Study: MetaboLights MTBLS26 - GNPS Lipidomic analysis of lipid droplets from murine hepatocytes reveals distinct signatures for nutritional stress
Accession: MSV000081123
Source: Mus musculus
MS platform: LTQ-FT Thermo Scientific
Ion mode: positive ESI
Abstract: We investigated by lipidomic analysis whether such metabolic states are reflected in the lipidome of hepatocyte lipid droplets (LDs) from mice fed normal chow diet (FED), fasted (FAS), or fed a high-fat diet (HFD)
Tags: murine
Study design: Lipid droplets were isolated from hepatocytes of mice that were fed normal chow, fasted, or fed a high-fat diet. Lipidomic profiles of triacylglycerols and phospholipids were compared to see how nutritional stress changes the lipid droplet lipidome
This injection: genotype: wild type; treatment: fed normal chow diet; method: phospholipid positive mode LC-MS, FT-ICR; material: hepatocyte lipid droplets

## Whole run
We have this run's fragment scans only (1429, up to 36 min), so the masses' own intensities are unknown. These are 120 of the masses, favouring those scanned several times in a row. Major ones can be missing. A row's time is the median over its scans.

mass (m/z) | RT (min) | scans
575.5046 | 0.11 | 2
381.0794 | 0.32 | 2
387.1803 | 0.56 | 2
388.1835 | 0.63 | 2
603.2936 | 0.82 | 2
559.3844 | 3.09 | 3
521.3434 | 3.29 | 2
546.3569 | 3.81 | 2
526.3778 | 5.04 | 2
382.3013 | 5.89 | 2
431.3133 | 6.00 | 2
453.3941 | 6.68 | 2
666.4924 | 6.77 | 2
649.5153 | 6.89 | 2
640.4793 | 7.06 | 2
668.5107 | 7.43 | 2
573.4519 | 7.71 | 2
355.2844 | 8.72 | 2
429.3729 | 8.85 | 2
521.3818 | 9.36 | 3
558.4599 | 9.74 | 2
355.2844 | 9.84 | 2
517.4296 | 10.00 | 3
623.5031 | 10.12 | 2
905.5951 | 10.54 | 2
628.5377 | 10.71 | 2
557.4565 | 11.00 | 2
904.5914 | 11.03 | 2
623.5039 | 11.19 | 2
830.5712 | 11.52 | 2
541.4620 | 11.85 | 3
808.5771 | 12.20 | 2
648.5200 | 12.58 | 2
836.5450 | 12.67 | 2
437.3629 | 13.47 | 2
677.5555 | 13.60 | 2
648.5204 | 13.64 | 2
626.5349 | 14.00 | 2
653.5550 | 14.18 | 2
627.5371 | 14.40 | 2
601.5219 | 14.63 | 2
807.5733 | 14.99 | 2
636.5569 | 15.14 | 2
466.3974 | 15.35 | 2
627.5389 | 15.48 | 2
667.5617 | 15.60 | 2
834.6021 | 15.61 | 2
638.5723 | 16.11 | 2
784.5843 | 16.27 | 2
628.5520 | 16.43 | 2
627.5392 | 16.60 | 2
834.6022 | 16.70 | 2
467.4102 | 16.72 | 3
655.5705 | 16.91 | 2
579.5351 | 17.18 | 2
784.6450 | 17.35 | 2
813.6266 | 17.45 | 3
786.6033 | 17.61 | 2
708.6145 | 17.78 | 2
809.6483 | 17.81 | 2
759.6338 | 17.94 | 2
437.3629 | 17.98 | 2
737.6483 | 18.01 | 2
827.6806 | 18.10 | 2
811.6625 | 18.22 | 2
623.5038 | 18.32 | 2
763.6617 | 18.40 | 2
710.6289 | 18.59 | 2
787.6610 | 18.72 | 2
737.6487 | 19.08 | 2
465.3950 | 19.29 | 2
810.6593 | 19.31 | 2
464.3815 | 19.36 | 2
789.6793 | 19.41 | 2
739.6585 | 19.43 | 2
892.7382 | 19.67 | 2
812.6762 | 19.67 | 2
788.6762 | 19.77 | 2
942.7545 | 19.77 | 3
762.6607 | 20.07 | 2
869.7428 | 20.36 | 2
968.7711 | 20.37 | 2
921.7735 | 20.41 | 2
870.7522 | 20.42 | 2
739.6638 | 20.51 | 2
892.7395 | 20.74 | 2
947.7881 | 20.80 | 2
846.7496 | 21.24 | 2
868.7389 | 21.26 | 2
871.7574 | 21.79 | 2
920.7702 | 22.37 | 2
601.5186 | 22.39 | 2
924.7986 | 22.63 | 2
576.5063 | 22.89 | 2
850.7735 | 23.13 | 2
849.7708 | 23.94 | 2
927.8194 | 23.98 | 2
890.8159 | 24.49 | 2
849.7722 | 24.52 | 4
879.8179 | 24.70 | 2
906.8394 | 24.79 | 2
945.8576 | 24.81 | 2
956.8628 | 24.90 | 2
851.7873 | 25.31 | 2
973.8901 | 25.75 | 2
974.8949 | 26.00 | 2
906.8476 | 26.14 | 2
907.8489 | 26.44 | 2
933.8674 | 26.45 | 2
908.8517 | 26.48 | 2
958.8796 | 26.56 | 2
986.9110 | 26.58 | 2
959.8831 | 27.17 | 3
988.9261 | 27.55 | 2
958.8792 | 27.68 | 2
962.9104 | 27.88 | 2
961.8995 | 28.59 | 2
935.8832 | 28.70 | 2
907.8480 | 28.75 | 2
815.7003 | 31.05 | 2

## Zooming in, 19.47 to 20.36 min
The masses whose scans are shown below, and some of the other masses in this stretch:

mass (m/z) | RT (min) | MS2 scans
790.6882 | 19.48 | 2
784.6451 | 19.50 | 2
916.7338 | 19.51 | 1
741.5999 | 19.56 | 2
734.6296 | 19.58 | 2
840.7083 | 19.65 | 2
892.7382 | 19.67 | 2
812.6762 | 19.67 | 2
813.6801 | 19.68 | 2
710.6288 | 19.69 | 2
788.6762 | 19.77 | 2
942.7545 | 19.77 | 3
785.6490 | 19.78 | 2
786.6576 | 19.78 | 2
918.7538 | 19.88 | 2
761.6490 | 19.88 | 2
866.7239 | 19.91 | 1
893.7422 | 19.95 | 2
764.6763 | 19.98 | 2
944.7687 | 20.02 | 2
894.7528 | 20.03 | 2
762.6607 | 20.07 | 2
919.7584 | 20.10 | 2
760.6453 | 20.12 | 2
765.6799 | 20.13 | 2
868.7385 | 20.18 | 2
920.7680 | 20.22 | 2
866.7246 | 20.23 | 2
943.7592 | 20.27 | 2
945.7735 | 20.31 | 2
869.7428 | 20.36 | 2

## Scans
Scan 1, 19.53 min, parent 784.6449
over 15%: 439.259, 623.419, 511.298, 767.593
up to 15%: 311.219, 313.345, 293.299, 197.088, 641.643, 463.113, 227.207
Best ion formula, uncertain: C47H87NNaO6+. This ion alone may not settle the call. Some main peaks are unassigned, so the spectrum may be mixed.

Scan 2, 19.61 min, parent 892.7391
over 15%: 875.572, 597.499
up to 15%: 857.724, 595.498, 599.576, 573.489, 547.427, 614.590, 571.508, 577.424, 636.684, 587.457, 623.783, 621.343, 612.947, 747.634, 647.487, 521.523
Best ion formula, uncertain: C57H98NO6+. Some main peaks are unassigned, so the spectrum may be mixed.

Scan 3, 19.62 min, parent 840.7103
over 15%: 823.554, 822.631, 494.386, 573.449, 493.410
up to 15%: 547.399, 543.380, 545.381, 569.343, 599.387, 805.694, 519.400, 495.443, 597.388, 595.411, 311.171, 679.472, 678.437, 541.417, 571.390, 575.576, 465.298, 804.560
Best ion formula, uncertain: C53H94NO6+. Some main peaks are unassigned, so the spectrum may be mixed.

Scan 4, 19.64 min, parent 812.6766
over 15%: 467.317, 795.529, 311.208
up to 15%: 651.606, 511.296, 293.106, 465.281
Best ion formula, uncertain: C51H90NO6+. This scan alone may not settle the call. Some main peaks are unassigned, so the spectrum may be mixed.

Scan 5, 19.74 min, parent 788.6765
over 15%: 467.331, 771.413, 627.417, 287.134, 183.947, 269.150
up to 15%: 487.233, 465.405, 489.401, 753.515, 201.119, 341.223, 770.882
Best ion formula, uncertain: C49H90NO6+. This scan alone may not settle the call. Some main peaks are unassigned, so the spectrum may be mixed.

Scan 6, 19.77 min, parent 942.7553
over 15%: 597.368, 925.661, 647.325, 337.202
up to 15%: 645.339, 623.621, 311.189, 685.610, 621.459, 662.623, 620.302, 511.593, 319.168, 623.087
Best ion formula, uncertain: C61H100NO6+. This scan alone may not settle the call. Some main peaks are unassigned, so the spectrum may be mixed.

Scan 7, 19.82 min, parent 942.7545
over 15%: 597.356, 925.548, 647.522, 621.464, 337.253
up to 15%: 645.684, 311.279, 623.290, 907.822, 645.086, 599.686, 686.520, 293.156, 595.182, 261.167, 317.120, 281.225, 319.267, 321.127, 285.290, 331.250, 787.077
Best ion formula, uncertain: C61H100NO6+. Some main peaks are unassigned, so the spectrum may be mixed.

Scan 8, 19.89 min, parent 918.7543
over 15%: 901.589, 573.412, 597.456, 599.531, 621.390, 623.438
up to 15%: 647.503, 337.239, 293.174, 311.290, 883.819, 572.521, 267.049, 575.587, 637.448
Best ion formula, uncertain: C59H100NO6+. (p = 0.74).
Assigned peaks:
- 293.174 C17H25O4+
- 337.239 C20H33O4+
- 573.412 C35H57O6+
- 597.456 C38H61O5+
- 637.448 C40H61O6+
- 647.503 C43H67O4+

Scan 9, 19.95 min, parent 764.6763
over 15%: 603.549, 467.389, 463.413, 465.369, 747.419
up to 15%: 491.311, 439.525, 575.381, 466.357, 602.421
Best ion formula, uncertain: C47H90NO6+. This scan alone may not settle the call.

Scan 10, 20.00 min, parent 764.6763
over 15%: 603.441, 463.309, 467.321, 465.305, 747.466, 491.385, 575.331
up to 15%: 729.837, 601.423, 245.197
Best ion formula, uncertain: C47H90NO6+. This scan alone may not settle the call. Some main peaks are unassigned, so the spectrum may be mixed.

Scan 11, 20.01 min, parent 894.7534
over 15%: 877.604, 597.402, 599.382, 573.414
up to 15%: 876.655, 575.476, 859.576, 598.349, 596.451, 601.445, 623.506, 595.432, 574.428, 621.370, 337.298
Best ion formula, uncertain: C57H100NO6+. Some main peaks are unassigned, so the spectrum may be mixed.

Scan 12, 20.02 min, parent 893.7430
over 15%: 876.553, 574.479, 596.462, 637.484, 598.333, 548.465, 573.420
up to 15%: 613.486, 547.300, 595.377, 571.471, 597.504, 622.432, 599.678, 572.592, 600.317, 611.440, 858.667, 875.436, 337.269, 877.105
Best ion formula, uncertain: C57H98NO6+. What was isolated is the M+1 isotope of that ion.

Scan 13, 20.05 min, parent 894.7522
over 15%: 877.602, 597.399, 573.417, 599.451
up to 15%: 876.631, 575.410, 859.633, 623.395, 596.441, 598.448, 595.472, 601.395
Best ion formula, uncertain: C57H100NO6+. Some main peaks are unassigned, so the spectrum may be mixed.

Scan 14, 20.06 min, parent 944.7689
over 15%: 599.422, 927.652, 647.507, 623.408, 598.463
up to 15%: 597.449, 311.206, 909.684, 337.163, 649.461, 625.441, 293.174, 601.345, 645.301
Best ion formula, uncertain: C61H102NO6+. (p = 0.57).
Assigned peaks:
- 293.174 C17H25O4+
- 337.163 C18H25O6+
- 597.449 C38H61O5+
- 598.463 C41H60NO2+
- 625.441 C39H61O6+
- 647.507 C43H67O4+

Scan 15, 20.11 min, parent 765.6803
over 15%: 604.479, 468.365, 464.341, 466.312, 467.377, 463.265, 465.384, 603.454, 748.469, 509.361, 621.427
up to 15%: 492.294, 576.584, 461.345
Best ion formula, uncertain: C47H90NO6+. What was isolated is the M+1 isotope of that ion.

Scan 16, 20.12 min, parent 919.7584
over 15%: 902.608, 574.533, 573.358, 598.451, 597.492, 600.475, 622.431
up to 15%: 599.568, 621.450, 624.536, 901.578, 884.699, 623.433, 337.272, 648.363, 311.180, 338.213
Best ion formula, uncertain: C59H100NO6+. What was isolated is the M+1 isotope of that ion. (p = 0.68)

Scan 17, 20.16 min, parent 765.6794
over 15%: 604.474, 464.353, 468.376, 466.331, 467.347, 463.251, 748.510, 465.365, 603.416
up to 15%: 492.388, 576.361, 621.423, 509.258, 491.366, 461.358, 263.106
Best ion formula, uncertain: C47H90NO6+. What was isolated is the M+1 isotope of that ion.

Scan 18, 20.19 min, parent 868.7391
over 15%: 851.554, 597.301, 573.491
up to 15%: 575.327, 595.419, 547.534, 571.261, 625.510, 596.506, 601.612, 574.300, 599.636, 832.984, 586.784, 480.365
Best ion formula, uncertain: C55H98NO6+. Some main peaks are unassigned, so the spectrum may be mixed.

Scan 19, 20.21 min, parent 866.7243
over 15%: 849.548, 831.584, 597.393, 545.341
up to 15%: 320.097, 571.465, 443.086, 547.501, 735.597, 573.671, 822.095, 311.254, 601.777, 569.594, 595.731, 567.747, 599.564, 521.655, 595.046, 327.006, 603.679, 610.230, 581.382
Best ion formula, uncertain: C55H96NO6+. Some main peaks are unassigned, so the spectrum may be mixed.

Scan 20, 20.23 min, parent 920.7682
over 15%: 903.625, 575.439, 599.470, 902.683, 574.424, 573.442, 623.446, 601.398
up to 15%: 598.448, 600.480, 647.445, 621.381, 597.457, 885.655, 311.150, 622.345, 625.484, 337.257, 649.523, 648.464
Best ion formula, uncertain: C59H102NO6+. Some main peaks are unassigned, so the spectrum may be mixed.

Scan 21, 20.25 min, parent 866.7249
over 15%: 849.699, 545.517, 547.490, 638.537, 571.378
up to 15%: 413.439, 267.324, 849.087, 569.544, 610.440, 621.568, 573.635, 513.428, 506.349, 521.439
Best ion formula, uncertain: C55H96NO6+. (p = 0.54).
Assigned peaks:
- 506.349 C29H48NO6+
- 513.428 C34H57O3+
- 521.439 C36H57O2+
- 545.517 C33H69O5+
- 573.635 C41H81+
- 638.537 C38H72NO6+
- 849.699 C55H93O6+ loss of NH3

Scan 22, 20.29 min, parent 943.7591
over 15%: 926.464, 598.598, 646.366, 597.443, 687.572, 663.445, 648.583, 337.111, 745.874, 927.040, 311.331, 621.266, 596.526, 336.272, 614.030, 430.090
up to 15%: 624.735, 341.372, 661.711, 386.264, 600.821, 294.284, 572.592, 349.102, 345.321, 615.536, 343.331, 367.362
Best ion formula, uncertain: C61H100NO6+. What was isolated is the M+1 isotope of that ion. (p = 0.56)

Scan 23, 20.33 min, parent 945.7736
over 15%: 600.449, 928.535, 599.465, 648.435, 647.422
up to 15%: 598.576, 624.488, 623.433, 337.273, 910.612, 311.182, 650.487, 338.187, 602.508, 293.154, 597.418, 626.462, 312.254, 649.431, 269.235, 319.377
Best ion formula, uncertain: C61H102NO6+.

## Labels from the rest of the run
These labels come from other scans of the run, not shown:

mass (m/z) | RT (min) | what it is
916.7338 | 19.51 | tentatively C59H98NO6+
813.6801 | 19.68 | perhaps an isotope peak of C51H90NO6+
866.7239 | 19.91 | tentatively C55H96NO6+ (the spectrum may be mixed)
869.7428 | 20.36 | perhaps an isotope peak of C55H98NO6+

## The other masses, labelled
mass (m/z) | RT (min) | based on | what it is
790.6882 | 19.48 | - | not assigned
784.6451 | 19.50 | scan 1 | tentatively C47H87NNaO6+ (the spectrum may be mixed)
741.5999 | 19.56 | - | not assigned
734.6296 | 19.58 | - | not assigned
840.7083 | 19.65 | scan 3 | tentatively C53H94NO6+ (the spectrum may be mixed)
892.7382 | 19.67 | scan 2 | tentatively C57H98NO6+ (the spectrum may be mixed)
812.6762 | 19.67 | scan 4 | tentatively C51H90NO6+ (the spectrum may be mixed)
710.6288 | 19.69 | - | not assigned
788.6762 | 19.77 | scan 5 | tentatively C49H90NO6+ (the spectrum may be mixed)
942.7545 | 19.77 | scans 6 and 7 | tentatively C61H100NO6+ (the spectrum may be mixed)
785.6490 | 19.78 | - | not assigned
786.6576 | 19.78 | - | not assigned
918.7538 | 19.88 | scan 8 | tentatively C59H100NO6+
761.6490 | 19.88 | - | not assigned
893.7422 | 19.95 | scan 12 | perhaps an isotope peak of C57H98NO6+
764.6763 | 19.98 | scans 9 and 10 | tentatively C47H90NO6+
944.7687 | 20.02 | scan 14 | tentatively C61H102NO6+
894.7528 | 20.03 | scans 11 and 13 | tentatively C57H100NO6+ (the spectrum may be mixed)
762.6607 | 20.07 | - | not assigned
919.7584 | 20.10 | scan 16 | perhaps an isotope peak of C59H100NO6+
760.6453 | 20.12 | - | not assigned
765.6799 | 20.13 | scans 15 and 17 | perhaps an isotope peak of C47H90NO6+
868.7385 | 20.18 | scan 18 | tentatively C55H98NO6+ (the spectrum may be mixed)
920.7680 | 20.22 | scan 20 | tentatively C59H102NO6+ (the spectrum may be mixed)
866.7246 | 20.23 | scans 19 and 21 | tentatively C55H96NO6+ (the spectrum may be mixed)
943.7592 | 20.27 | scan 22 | perhaps an isotope peak of C61H100NO6+
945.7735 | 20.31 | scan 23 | perhaps an isotope peak of C61H102NO6+